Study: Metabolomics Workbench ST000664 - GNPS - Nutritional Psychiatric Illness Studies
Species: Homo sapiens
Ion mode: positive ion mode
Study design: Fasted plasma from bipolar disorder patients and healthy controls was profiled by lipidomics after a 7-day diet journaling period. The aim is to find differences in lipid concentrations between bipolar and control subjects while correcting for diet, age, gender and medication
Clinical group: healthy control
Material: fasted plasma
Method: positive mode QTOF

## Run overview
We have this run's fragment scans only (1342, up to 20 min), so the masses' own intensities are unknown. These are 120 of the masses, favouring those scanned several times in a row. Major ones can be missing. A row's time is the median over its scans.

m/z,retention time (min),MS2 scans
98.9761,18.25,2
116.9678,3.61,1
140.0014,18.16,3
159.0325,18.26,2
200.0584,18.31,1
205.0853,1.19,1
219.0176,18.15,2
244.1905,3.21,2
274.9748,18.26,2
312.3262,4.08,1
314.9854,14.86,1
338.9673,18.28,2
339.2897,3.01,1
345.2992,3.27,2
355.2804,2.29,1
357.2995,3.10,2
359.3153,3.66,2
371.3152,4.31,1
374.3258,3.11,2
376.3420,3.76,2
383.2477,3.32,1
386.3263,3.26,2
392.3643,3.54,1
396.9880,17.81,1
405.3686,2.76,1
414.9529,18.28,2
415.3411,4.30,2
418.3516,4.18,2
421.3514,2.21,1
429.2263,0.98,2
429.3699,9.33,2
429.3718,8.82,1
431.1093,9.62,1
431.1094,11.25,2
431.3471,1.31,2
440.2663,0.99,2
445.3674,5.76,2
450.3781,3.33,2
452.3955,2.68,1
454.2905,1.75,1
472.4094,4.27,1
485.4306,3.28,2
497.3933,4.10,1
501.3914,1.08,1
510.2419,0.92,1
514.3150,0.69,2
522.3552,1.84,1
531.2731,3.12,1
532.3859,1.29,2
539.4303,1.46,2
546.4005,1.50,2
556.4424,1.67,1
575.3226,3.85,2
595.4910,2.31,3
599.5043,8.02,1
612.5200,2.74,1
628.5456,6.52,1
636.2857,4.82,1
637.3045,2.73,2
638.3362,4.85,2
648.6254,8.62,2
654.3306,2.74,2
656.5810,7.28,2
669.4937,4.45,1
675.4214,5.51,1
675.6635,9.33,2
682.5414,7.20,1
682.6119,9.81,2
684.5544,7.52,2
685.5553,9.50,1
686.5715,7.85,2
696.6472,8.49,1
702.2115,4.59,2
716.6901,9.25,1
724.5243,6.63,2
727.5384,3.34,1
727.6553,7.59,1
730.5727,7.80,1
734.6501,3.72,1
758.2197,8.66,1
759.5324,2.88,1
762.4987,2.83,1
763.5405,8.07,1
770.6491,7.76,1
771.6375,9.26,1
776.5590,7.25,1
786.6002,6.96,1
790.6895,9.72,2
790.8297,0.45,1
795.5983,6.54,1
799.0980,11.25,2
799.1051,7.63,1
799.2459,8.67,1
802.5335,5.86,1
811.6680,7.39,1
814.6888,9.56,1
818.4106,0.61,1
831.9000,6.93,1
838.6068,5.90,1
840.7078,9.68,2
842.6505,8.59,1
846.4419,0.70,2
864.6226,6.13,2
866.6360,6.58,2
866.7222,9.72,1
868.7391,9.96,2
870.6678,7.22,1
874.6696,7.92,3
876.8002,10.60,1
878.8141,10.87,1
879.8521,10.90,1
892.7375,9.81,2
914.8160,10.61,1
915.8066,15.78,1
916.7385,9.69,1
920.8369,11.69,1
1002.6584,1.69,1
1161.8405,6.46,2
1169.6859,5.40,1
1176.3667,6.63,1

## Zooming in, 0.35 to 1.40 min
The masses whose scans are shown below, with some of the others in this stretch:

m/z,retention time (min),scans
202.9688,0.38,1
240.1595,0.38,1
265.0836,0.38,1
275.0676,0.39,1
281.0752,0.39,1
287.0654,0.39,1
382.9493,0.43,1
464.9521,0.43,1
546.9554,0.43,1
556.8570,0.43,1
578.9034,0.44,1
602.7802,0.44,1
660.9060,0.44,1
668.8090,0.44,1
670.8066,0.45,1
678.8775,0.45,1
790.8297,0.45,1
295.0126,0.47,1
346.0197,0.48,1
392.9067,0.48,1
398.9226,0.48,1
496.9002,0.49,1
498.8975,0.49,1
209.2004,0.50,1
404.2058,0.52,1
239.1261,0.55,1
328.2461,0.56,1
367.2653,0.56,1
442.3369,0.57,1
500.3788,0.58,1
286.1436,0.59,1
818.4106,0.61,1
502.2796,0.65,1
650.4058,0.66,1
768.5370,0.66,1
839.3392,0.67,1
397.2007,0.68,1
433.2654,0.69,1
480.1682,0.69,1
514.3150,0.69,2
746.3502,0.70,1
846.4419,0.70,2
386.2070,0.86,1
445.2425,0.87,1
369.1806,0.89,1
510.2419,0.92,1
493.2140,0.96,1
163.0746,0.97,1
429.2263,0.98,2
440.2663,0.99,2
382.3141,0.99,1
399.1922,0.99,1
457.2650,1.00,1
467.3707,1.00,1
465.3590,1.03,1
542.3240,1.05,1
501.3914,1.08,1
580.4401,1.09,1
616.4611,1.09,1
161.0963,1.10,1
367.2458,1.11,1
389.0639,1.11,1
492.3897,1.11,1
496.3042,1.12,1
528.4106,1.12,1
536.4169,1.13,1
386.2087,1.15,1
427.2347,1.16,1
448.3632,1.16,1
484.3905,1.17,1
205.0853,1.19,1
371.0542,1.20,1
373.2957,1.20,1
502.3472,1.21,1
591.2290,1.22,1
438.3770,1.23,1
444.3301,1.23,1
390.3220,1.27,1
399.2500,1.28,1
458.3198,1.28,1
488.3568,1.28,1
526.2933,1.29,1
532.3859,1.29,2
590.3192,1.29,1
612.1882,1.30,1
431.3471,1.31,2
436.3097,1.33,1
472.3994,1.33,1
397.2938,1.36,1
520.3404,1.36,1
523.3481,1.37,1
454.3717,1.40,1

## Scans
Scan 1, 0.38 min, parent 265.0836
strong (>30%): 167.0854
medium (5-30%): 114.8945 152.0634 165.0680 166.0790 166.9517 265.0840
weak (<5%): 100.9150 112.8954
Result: Candidate ion formulas, none certain: C17H13O3+, score 0.17. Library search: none.

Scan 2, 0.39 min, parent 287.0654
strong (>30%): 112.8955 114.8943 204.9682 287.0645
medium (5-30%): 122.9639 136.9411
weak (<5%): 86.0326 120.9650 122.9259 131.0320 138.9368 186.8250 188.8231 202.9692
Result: Reads as inorganic or metal-containing ion. Estimated probability 0.80.

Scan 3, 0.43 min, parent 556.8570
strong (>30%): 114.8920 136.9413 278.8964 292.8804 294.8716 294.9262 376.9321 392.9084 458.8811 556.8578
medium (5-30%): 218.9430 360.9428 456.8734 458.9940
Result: Reads as inorganic or metal-containing ion. Estimated probability 0.80.

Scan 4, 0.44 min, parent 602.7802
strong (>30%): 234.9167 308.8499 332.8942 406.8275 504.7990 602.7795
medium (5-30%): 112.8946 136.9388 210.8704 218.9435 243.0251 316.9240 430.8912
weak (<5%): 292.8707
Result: Reads as inorganic or metal-containing ion. Estimated probability 0.80.

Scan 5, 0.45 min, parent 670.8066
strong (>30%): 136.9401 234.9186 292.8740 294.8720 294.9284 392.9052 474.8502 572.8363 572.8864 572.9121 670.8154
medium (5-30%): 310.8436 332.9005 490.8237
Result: Reads as inorganic or metal-containing ion. Estimated probability 0.80.

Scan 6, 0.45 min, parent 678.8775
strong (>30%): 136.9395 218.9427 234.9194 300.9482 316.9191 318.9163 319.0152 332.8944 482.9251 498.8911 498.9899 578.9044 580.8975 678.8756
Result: Reads as inorganic or metal-containing ion. Estimated probability 0.80.

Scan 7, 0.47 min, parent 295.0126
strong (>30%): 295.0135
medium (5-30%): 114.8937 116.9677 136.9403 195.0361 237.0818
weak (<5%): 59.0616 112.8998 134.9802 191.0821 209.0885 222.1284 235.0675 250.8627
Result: Reads as inorganic or metal-containing ion. Estimated probability 0.80.

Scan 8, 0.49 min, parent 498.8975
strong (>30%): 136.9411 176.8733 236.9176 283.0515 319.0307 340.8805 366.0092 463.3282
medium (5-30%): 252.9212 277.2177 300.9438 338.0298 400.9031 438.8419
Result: Reads as salt cluster ion. A better scan would help confirm this. Estimated probability 0.74.

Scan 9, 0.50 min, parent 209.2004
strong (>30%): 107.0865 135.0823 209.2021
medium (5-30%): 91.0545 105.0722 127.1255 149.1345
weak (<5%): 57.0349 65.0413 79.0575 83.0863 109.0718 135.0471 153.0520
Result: Ion formula probably C13H25N2+. This spectrum alone may not be enough to confirm it.

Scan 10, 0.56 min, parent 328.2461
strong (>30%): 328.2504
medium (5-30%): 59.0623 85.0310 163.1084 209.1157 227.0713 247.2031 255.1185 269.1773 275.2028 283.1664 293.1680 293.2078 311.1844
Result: Ion formula C18H34NO4+; adduct and structure open. A better scan would help confirm this.

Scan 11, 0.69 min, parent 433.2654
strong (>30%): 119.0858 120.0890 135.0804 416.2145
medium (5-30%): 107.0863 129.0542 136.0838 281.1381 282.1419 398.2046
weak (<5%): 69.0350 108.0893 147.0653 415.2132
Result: Fragments with one fitting formula: 119.0858 C9H11+, 107.0863 C8H11+. No confident formula. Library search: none.

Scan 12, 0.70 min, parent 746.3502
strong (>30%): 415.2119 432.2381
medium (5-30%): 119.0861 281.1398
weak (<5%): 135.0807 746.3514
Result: Fragments with one fitting formula: 119.0861 C9H11+. Candidate ion formulas, none certain: C42H52NO11+, score 0.09. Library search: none.

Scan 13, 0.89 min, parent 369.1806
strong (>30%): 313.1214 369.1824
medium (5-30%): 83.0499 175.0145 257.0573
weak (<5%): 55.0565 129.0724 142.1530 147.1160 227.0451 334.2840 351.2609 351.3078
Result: Losses from the precursor: C4H8 to 313.1214. Fragments with one fitting formula: 83.0499 C5H7O+. No confident formula. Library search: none.

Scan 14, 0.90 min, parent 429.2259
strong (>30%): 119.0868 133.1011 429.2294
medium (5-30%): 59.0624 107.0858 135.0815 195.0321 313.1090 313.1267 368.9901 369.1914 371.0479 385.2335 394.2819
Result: Ion formula probably C25H33O6+. Estimated probability 0.80.
Peak formulas, by exact mass: 429.2294 precursor; 313.1090 C18H17O5+; 135.0815 C9H11O+; 133.1011 C10H13+; 119.0868 C9H11+; 107.0858 C8H11+

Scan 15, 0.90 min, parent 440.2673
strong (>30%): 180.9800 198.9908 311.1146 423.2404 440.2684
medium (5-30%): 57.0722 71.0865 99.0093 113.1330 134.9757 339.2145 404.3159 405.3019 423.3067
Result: [M+NH4]+ of C20H38O7S, probably Docusate, CCCCC(CC)COC(=O)CC(C(=O)OCC(CC)CCCC)S(=O)(=O)O. Estimated probability 0.76.
Peak formulas, by exact mass: 440.2684 precursor; 423.2404 C20H39O7S+ (loss of NH3); 311.1146 C12H23O7S+; 198.9908 C4H7O7S+; 180.9800 C4H5O6S+; 134.9757 C3H3O4S+; 113.1330 C8H17+ (piece *CC(CC)CCCC); 71.0865 C5H11+
Possible structures for C20H38O7S [M+NH4]+ (probability): Docusate, CCCCC(CC)COC(=O)CC(C(=O)OCC(CC)CCCC)S(=O)(=O)O: 0.76; 1,4-dioctoxy-1,4-dioxobutane-2-sulfonic acid, CCCCCCCCOC(=O)CC(C(=O)OCCCCCCCC)S(=O)(=O)O: 0.04; none of these: 0.20

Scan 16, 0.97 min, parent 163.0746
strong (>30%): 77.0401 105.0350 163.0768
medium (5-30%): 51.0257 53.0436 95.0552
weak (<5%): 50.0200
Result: Ion formula probably C10H11O2+. This spectrum alone may not be enough to confirm it. Much of the strong signal is not assigned to this ion.

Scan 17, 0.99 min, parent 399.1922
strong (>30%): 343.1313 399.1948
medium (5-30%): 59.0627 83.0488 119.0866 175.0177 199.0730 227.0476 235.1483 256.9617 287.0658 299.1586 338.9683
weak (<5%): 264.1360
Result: Losses from the precursor: C4H8 to 343.1313. Fragments with one fitting formula: 119.0866 C9H11+. No confident formula. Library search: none.

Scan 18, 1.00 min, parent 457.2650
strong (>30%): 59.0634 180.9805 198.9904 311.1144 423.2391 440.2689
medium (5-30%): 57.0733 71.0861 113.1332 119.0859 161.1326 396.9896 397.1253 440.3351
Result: Fragments with one fitting formula: 161.1326 C12H17+, 119.0859 C9H11+, 113.1332 C8H17+, 71.0861 C5H11+. No confident formula. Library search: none.

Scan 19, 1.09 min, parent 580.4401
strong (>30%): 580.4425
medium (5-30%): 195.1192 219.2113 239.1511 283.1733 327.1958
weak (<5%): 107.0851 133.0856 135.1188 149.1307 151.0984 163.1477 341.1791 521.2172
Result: No confident formula. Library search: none.

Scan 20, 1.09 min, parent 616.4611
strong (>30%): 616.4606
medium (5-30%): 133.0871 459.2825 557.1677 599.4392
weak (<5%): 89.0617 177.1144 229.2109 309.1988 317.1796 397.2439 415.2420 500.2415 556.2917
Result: Ion formula C30H66NO11+; adduct and structure open. Estimated probability 0.96. Likely class: Organooxygen compounds. A better scan would help confirm this.
Peak formulas, by exact mass: 616.4606 precursor; 599.4392 C30H63O11+ (loss of NH3); 459.2825 C20H43O11+; 177.1144 C11H15NO+•; 133.0871 C6H13O3+

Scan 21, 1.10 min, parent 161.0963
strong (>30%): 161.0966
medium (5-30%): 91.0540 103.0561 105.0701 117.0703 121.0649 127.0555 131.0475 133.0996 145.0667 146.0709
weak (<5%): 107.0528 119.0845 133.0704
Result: Ion formula C11H13O+; adduct and structure open. Possibly formed in the source.

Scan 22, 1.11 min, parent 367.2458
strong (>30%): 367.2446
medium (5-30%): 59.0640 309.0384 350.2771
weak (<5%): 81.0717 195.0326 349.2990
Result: Ion formula probably C19H36NaO5+. This ion alone may not settle the call.

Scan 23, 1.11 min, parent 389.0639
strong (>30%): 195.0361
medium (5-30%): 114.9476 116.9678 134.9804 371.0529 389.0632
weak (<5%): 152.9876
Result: The ion at 195.0361 would be the monomer if this is a proton-bound dimer. No confident formula. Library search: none.

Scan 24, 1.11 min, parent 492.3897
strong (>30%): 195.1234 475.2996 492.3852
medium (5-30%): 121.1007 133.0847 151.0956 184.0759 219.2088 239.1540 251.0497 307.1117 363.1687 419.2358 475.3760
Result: No confident formula. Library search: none.

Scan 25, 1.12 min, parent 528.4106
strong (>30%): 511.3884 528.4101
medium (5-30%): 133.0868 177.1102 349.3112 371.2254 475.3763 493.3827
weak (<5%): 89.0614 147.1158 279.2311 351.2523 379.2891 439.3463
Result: Ion formula probably C26H58NO9+. A better scan would help confirm this.

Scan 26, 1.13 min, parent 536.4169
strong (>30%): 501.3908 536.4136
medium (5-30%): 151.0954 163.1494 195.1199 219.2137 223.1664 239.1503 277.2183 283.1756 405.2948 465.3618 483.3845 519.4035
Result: Fragments with one fitting formula: 163.1494 C12H19+. No confident formula. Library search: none.

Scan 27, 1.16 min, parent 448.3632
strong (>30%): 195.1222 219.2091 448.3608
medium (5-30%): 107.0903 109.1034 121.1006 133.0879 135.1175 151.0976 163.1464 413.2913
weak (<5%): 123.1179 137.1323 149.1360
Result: Fragments with one fitting formula: 137.1323 C10H17+, 135.1175 C10H15+, 123.1179 C9H15+. No confident formula. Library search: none.

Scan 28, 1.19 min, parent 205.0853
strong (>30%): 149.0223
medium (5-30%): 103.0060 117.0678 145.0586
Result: Ion formula C12H13O3+; adduct and structure open. A better scan would help confirm this.

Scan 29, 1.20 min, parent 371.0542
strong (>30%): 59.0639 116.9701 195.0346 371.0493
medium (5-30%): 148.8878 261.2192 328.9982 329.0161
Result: Reads as metal adduct ion. A better scan would help confirm this. Estimated probability 0.73.

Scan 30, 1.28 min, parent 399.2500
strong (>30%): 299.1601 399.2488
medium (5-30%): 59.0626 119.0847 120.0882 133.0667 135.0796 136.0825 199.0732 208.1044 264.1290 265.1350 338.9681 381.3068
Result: Ion formula C18H40O7P+; adduct and structure open. A better scan would help confirm this.

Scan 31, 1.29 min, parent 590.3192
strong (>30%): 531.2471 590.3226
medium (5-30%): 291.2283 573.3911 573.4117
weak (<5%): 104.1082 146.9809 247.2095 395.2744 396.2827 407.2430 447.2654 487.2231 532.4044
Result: Likely the lipid LPC 22:6 (C30H50NO7P, [M+Na]+). Estimated probability 0.71.
Peak formulas, by exact mass: 590.3226 precursor; 531.2471 C27H41NaO7P+ (loss of C3H9N); 487.2231 C25H37NaO6P+; 291.2283 C17H32NaO2+; 104.1082 C5H14NO+

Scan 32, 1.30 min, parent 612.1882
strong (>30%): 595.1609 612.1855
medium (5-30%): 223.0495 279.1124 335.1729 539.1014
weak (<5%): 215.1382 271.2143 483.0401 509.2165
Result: Candidate ion formulas, none certain: C22H34N3O17+, score 0.39. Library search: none.

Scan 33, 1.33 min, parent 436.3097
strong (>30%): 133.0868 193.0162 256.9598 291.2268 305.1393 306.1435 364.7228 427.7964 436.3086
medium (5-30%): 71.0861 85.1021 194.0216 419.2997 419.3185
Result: Fragments with one fitting formula: 133.0868 C6H13O3+, 85.1021 C6H13+, 71.0861 C5H11+. Commonly read as 133.0868 (polyethylene glycol unit), though other structures fit. No confident formula. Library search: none.

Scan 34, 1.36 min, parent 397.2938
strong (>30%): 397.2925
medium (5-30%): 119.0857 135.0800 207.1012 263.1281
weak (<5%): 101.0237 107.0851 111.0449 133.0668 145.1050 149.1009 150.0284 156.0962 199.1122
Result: Ion formula probably C21H42NaO5+. This ion alone may not settle the call. Estimated probability 0.58.
Peak formulas, by exact mass: 397.2925 precursor; 135.0800 C9H11O+; 119.0857 C9H11+; 111.0449 C6H7O2+; 107.0851 C8H11+; 101.0237 C4H5O3+

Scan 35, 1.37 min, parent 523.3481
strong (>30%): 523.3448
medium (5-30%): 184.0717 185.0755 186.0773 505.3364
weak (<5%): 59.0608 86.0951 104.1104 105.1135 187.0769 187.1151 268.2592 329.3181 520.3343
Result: Fragments with one fitting formula: 59.0608 C2H7N2+. No confident formula. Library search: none.

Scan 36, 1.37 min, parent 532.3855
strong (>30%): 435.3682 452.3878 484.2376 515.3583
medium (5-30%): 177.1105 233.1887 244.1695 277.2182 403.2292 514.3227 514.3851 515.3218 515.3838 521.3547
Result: No confident formula. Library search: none.

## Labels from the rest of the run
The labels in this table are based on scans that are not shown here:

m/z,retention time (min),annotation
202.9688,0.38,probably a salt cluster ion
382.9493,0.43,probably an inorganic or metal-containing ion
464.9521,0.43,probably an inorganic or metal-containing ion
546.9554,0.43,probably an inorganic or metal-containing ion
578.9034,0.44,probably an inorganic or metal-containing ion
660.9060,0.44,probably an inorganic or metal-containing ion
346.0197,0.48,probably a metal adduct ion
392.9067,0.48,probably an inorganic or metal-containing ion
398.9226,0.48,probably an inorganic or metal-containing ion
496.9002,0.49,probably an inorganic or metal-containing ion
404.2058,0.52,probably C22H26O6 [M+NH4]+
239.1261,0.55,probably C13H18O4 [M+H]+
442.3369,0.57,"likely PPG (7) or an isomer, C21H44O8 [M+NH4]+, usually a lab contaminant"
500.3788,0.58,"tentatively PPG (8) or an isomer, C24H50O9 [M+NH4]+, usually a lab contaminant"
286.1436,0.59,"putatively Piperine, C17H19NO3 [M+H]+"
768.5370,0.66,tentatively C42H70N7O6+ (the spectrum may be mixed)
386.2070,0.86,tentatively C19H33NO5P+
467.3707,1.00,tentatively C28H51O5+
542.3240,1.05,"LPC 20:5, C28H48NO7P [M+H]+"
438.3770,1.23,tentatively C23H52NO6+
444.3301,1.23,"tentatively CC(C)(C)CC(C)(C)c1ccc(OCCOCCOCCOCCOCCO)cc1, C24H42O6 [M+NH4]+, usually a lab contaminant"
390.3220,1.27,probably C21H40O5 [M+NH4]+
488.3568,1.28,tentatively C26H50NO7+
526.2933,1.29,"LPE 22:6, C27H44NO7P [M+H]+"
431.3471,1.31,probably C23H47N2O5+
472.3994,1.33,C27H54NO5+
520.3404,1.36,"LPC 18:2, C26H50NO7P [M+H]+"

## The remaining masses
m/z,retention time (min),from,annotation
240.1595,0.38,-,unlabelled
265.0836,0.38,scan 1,unlabelled
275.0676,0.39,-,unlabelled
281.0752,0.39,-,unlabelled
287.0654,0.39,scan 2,probably an inorganic or metal-containing ion
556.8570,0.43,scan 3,probably an inorganic or metal-containing ion
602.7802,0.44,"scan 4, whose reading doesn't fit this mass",unlabelled
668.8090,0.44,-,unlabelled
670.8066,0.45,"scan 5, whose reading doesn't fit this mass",unlabelled
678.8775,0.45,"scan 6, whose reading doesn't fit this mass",unlabelled
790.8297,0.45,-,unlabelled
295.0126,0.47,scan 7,probably an inorganic or metal-containing ion
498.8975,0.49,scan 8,probably a salt cluster ion
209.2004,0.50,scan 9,tentatively C13H25N2+
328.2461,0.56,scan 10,probably C18H34NO4+
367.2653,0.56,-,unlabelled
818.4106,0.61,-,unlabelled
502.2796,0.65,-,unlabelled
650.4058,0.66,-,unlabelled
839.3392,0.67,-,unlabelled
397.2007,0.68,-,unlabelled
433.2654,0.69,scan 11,unlabelled
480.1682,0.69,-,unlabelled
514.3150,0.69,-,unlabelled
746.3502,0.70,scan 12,unlabelled
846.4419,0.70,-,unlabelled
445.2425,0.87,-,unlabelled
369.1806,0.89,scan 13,unlabelled
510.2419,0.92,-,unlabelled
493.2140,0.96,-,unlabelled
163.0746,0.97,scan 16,tentatively C10H11O2+ (the spectrum may be mixed)
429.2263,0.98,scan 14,tentatively C25H33O6+
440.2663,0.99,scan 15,"likely Docusate, C20H38O7S [M+NH4]+, usually a lab contaminant"
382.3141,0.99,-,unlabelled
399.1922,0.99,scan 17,unlabelled
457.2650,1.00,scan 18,unlabelled
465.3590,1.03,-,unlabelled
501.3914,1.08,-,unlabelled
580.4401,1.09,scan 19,unlabelled
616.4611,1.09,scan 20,probably C30H66NO11+
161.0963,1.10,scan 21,probably C11H13O+
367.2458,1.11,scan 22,tentatively C19H36NaO5+
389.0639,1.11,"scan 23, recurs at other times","unlabelled (perhaps background, or a peak's tail)"
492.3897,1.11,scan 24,unlabelled
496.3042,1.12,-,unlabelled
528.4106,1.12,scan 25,tentatively C26H58NO9+
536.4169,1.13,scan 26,unlabelled
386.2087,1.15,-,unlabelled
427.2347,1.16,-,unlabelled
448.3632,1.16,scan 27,unlabelled
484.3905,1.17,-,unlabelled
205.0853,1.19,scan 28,probably C12H13O3+
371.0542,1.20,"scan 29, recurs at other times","probably a metal adduct ion (perhaps background, or a peak's tail)"
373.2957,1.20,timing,probably [M+H]+ of the molecule that gives 390.3220 (C21H40O5)
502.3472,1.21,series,"probably a PEG-type polymer or detergent, one of a series with steps of C2H4O"
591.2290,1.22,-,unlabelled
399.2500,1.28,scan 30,probably C18H40O7P+
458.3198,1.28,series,"probably a PEG-type polymer or detergent, one of a series with steps of C2H4O"
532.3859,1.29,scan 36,unlabelled
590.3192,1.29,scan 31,"likely LPC 22:6, C30H50NO7P [M+Na]+"
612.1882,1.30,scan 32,unlabelled
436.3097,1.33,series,"probably a PEG-type polymer or detergent, one of a series with steps of C2H4O"
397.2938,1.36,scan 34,tentatively C21H42NaO5+
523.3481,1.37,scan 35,unlabelled
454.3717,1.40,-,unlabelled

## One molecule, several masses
- At 1.27 min, 2 masses probably come from one molecule, C21H40O5: 390.3220 [M+NH4]+ and 373.2957 [M+H]+.